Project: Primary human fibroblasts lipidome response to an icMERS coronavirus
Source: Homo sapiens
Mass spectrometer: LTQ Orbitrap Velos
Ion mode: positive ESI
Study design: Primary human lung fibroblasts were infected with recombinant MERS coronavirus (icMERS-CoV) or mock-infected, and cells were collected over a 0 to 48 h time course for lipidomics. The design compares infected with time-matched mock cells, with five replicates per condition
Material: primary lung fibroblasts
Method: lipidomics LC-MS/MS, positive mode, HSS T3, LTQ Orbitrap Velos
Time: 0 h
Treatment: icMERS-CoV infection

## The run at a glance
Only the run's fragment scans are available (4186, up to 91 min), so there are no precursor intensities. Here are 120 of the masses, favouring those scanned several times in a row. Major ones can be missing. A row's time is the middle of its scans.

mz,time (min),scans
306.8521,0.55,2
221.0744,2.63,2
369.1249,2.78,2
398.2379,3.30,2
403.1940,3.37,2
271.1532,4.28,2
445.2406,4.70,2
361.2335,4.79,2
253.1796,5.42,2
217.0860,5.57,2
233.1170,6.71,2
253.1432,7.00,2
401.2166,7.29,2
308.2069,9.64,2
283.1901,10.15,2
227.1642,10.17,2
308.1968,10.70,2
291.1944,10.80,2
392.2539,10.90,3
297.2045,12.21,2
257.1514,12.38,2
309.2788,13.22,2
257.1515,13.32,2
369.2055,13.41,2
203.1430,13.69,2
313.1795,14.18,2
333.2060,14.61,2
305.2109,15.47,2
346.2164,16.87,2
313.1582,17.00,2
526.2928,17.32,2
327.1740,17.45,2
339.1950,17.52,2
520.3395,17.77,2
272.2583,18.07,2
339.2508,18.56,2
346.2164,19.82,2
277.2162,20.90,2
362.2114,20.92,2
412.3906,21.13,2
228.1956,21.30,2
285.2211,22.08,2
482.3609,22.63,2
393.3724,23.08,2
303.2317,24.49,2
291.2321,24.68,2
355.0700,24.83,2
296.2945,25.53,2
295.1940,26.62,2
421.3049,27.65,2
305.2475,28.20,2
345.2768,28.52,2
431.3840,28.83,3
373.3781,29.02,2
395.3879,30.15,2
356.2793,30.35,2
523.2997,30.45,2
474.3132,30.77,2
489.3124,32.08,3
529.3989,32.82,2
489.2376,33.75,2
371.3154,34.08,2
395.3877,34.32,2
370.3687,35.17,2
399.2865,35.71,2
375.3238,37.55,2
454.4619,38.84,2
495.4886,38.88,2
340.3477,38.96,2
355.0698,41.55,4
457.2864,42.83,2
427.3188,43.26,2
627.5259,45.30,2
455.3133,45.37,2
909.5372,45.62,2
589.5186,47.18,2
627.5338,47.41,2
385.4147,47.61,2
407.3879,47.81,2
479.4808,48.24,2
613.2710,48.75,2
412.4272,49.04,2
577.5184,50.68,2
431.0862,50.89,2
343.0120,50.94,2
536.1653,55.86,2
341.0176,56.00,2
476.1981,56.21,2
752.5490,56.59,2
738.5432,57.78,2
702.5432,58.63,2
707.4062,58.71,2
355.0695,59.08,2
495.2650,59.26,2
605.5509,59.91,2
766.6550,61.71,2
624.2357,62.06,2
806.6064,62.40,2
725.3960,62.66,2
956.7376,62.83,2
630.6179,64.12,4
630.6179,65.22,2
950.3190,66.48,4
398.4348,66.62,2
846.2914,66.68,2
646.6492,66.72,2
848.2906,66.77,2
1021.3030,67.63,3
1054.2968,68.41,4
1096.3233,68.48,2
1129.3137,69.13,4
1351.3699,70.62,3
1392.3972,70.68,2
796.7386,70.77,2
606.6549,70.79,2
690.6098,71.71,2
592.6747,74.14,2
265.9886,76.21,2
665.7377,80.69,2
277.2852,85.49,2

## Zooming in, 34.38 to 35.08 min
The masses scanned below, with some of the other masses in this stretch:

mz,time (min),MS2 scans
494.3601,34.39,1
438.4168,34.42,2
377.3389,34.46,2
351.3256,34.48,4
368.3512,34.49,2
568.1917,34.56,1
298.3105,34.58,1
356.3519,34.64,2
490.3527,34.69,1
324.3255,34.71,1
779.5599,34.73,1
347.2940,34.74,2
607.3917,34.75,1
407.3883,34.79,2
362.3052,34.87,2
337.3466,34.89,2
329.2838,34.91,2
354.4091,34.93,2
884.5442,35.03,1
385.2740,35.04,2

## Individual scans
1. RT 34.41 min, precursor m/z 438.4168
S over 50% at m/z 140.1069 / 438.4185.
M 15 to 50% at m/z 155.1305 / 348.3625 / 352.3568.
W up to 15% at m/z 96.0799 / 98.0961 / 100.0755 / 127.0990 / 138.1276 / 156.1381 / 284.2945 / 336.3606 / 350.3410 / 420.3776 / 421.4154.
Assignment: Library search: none. No confident formula. By mass alone: 156.1381 C9H18NO+, 140.1069 C8H14NO+, 98.0961 C6H12N+.

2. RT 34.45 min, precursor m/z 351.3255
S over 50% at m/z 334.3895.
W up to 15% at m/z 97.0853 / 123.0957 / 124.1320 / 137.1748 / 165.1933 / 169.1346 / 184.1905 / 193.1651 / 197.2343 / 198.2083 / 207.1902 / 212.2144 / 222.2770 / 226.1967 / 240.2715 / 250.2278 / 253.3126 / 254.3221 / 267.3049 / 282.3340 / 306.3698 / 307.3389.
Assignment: The ion is C23H43O2+. A better scan would help confirm this. Much of the strong signal is not assigned to this ion.

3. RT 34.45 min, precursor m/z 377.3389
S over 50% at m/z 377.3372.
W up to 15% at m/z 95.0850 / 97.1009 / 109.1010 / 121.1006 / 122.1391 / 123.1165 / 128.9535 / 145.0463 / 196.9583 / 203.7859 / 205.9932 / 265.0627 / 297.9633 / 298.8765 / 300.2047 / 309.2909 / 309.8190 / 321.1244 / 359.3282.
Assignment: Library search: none. No confident formula. Losses from the precursor: H2O to 359.3282. By mass alone: 123.1165 C9H15+, 121.1006 C9H13+, 109.1010 C8H13+, 97.1009 C7H13+, 95.0850 C7H11+.

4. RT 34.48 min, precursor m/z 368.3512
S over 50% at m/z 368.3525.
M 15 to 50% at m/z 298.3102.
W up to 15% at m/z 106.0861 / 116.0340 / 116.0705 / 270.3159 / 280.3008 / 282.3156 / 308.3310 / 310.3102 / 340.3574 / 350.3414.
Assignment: The ion is C23H46NO2+. (p = 0.99).
Peaks: 368.3525 = C23H46NO2+ precursor; 350.3414 = C23H44NO+ (H2O lost); 340.3574 = C22H46NO+ (CO lost); 310.3102 = C20H40NO+ (C3H6O lost); 298.3102 = C19H40NO+ (C4H6O lost); 282.3156 = C19H40N+ (C4H6O2 lost); 270.3159 = C18H40N+ (C5H6O2 lost)

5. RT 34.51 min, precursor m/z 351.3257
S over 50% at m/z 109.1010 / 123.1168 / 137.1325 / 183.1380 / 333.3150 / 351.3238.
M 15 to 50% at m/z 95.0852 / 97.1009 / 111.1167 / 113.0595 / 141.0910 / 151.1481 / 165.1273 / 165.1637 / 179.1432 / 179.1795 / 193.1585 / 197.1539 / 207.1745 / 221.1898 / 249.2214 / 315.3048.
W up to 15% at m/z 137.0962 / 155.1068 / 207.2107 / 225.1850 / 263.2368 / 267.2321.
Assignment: The ion is C23H43O2+. (p = 0.98).
Peaks: 351.3238 = C23H43O2+ precursor; 333.3150 = C23H41O+ (H2O lost); 315.3048 = C23H39+ (2 H2O lost); 267.2321 = C17H31O2+ (C6H12 lost); 263.2368 = C18H31O+ (C5H12O lost); 249.2214 = C17H29O+ (C6H14O lost); 225.1850 = C14H25O2+ (C9H18 lost); 221.1898 = C15H25O+ (C8H18O lost); 207.2107 = C15H27+ (C8H16O2 lost); 207.1745 = C14H23O+ (C9H20O lost); 197.1539 = C12H21O2+ (C11H22 lost); 193.1585 = C13H21O+ (C10H22O lost); 183.1380 = C11H19O2+ (C12H24 lost); 179.1795 = C13H23+ (C10H20O2 lost); 179.1432 = C12H19O+ (C11H24O lost); 165.1637 = C12H21+ (C11H22O2 lost); 165.1273 = C11H17O+ (C12H26O lost); 155.1068 = C9H15O2+ (C14H28 lost); 151.1481 = C11H19+; 141.0910 = C8H13O2+; 137.1325 = C10H17+; 137.0962 = C9H13O+; 123.1168 = C9H15+; 113.0595 = C6H9O2+; 111.1167 = C8H15+; 109.1010 = C8H13+; 97.1009 = C7H13+; 95.0852 = C7H11+

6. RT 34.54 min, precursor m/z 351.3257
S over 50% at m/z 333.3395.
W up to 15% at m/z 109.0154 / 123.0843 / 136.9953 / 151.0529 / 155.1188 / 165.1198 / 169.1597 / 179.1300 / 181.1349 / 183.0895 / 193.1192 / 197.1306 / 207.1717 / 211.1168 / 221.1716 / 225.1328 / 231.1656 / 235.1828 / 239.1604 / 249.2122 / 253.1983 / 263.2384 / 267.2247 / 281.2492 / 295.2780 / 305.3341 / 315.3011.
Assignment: The ion is C23H43O2+. A better scan would help confirm this. Much of the strong signal is not assigned to this ion.

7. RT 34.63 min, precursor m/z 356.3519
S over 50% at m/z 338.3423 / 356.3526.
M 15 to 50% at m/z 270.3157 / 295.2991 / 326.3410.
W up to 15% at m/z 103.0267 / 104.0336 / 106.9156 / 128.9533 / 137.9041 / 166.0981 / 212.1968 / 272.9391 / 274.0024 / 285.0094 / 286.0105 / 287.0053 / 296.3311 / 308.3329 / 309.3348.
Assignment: The ion is C22H46NO2+. (p = 0.98).
Peaks: 356.3526 = C22H46NO2+ precursor; 338.3423 = C22H44NO+ (H2O lost); 326.3410 = C21H44NO+ (CH2O lost); 296.3311 = C20H42N+ (C2H4O2 lost); 295.2991 = C20H39O+ (C2H7NO lost); 270.3157 = C18H40N+ (C4H6O2 lost)
Ranked candidates for C22H45NO2 [M+H]+: 6-(hexadecylamino)hexanoic acid, CCCCCCCCCCCCCCCCNCCCCCC(=O)O 24%; N-butyl-12-hydroxyoctadecanamide, CCCCCCC(O)CCCCCCCCCCC(=O)NCCCC 5%; not listed 71%

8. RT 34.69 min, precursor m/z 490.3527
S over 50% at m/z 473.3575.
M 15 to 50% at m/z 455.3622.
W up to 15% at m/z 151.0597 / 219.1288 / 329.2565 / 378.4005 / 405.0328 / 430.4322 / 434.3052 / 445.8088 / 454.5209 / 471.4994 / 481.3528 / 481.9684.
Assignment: Best ion formula, uncertain: C29H48NO5+. Much of the strong signal is not assigned to this ion.

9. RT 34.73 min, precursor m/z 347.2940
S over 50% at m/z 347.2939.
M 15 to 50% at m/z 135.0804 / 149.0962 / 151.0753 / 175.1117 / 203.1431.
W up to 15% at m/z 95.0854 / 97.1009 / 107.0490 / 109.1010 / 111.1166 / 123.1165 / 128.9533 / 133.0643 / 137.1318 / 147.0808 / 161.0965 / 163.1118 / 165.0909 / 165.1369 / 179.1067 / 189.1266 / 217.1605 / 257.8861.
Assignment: The ion is C23H39O2+. (p = 0.93).
Peaks: 347.2939 = C23H39O2+ precursor; 203.1431 = C14H19O+ (C9H20O lost); 189.1266 = C13H17O+ (C10H22O lost); 179.1067 = C11H15O2+ (C12H24 lost); 175.1117 = C12H15O+ (C11H24O lost); 165.0909 = C10H13O2+ (C13H26 lost); 163.1118 = C11H15O+ (C12H24O lost); 161.0965 = C11H13O+ (C12H26O lost); 151.0753 = C9H11O2+ (C14H28 lost); 149.0962 = C10H13O+ (C13H26O lost); 147.0808 = C10H11O+; 137.1318 = C10H17+; 135.0804 = C9H11O+; 133.0643 = C9H9O+; 123.1165 = C9H15+; 111.1166 = C8H15+; 109.1010 = C8H13+; 107.0490 = C7H7O+; 97.1009 = C7H13+; 95.0854 = C7H11+

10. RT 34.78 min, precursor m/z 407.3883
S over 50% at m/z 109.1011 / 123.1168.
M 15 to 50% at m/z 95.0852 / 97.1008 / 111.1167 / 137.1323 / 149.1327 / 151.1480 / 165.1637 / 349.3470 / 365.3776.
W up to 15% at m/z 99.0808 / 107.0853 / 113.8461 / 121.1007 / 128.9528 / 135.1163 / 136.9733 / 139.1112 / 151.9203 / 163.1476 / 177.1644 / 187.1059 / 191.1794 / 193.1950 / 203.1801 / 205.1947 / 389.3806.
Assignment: C27H51O2+; most likely C27H50O2 as [M+H]+. No structure assigned. (p = 0.90).
Peaks: 365.3776 = C25H49O+ (C2H2O lost); 349.3470 = C24H45O+ (C3H6O lost); 205.1947 = C15H25+; 203.1801 = C15H23+; 193.1950 = C14H25+; 191.1794 = C14H23+; 177.1644 = C13H21+; 165.1637 = C12H21+; 163.1476 = C12H19+; 151.1480 = C11H19+; 149.1327 = C11H17+; 139.1112 = C9H15O+; 137.1323 = C10H17+; 135.1163 = C10H15+; 123.1168 = C9H15+; 121.1007 = C9H13+; 111.1167 = C8H15+; 109.1011 = C8H13+; 107.0853 = C8H11+; 99.0808 = C6H11O+; 97.1008 = C7H13+; 95.0852 = C7H11+

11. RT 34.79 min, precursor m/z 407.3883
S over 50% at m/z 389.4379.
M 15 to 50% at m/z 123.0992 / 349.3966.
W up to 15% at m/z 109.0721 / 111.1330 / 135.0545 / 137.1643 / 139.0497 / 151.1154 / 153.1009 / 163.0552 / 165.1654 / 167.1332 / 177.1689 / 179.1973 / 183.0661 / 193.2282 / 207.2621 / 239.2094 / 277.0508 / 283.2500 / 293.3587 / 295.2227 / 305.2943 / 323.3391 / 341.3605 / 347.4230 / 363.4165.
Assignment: The ion is C27H51O2+. A better scan would help confirm this. Much of the strong signal is not assigned to this ion.

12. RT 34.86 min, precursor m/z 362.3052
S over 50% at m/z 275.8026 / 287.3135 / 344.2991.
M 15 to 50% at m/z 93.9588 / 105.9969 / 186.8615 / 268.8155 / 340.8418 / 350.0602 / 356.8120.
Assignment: Best ion formula, uncertain: C23H40NO2+.

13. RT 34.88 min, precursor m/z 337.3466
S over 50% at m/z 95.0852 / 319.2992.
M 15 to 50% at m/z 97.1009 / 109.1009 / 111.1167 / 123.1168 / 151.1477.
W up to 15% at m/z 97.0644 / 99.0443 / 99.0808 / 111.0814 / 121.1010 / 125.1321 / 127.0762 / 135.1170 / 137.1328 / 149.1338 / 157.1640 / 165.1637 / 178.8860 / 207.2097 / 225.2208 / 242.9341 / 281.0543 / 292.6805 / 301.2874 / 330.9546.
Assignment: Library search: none. No confident formula. By mass alone: 165.1637 C12H21+, 151.1477 C11H19+, 137.1328 C10H17+, 125.1321 C9H17+, 123.1168 C9H15+, 121.1010 C9H13+, 111.1167 C8H15+, 109.1009 C8H13+, 99.0808 C6H11O+, 97.1009 C7H13+, 95.0852 C7H11+.

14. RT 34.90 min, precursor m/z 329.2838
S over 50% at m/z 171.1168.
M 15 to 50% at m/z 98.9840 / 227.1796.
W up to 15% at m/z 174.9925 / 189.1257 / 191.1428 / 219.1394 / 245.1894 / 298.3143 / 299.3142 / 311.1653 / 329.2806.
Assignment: Best ion formula, uncertain: C23H37O+. (p = 0.61).
Peaks: 329.2806 = C23H37O+ precursor; 245.1894 = C17H25O+ (C6H12 lost); 227.1796 = C17H23+ (C6H14O lost); 171.1168 = C13H15+ (C10H22O lost)

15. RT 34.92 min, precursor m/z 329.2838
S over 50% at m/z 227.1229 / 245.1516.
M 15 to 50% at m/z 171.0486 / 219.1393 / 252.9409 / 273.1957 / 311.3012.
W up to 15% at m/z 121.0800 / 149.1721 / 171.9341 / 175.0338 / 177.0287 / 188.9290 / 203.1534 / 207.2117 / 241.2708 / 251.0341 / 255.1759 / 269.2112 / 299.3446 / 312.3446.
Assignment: Best ion formula, uncertain: C23H37O+. This ion alone may not settle the call. Much of the strong signal is not assigned to this ion.

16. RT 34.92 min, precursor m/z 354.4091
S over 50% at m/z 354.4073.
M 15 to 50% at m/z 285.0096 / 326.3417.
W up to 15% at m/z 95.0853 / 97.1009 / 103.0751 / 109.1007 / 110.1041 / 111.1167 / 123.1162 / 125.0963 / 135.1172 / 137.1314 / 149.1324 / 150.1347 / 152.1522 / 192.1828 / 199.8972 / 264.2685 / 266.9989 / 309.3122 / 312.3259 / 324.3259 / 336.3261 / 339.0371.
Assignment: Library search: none. No confident formula. By mass alone: 149.1324 C11H17+, 111.1167 C8H15+, 109.1007 C8H13+, 103.0751 C5H11O2+, 97.1009 C7H13+.

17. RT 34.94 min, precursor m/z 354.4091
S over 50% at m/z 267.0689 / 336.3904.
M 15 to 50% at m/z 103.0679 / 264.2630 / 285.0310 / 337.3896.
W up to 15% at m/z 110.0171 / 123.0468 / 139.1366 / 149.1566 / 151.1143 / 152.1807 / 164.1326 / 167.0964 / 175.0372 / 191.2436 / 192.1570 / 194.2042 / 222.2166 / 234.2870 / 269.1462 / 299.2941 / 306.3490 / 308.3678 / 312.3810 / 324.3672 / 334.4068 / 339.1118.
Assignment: Best ion formula, uncertain: C24H52N+. Much of the strong signal is not assigned to this ion.

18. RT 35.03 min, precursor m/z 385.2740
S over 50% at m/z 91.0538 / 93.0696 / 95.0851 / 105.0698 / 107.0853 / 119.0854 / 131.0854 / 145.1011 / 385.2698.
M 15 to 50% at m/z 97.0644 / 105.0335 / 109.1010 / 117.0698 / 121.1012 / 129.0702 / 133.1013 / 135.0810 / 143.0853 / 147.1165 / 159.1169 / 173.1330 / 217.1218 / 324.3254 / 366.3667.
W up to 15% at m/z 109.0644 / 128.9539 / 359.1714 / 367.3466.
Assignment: The ion is C25H37O3+. (p = 1.00).
Peaks: 385.2698 = C25H37O3+ precursor; 217.1218 = C14H17O2+ (C11H20O lost); 173.1330 = C13H17+; 159.1169 = C12H15+; 147.1165 = C11H15+; 145.1011 = C11H13+; 143.0853 = C11H11+; 135.0810 = C9H11O+; 133.1013 = C10H13+; 131.0854 = C10H11+; 129.0702 = C10H9+; 121.1012 = C9H13+; 119.0854 = C9H11+; 117.0698 = C9H9+; 109.1010 = C8H13+; 109.0644 = C7H9O+; 107.0853 = C8H11+; 105.0698 = C8H9+; 105.0335 = C7H5O+; 97.0644 = C6H9O+; 95.0851 = C7H11+; 93.0696 = C7H9+; 91.0538 = C7H7+

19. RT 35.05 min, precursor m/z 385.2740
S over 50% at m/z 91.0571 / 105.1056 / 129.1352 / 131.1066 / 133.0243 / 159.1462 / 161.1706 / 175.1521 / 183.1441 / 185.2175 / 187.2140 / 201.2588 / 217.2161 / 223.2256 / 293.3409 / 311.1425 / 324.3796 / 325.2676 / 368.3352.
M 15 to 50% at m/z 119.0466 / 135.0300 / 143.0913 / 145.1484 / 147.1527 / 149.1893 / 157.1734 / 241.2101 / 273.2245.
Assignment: The ion is C25H37O3+. A better scan would help confirm this. Much of the strong signal is not assigned to this ion.

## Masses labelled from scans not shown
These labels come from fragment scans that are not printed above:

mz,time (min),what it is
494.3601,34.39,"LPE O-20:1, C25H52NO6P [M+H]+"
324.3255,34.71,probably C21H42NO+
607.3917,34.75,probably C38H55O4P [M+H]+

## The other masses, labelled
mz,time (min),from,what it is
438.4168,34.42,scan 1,no label
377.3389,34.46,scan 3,no label
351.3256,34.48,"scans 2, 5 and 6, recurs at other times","probably C23H43O2+ (the spectrum may be mixed) (perhaps background, or a peak's tail)"
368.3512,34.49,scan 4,C23H46NO2+
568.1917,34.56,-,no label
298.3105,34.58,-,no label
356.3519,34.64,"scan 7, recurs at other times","C22H46NO2+ (perhaps background, or a peak's tail)"
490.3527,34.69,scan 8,tentatively C29H48NO5+ (the spectrum may be mixed)
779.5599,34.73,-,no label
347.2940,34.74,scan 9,C23H39O2+
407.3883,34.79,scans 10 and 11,probably C27H50O2 [M+H]+
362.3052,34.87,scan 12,tentatively C23H40NO2+
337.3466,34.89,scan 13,no label
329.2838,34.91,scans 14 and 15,tentatively C23H37O+
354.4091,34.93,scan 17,tentatively C24H52N+ (the spectrum may be mixed)
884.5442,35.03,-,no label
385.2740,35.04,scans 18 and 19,C25H37O3+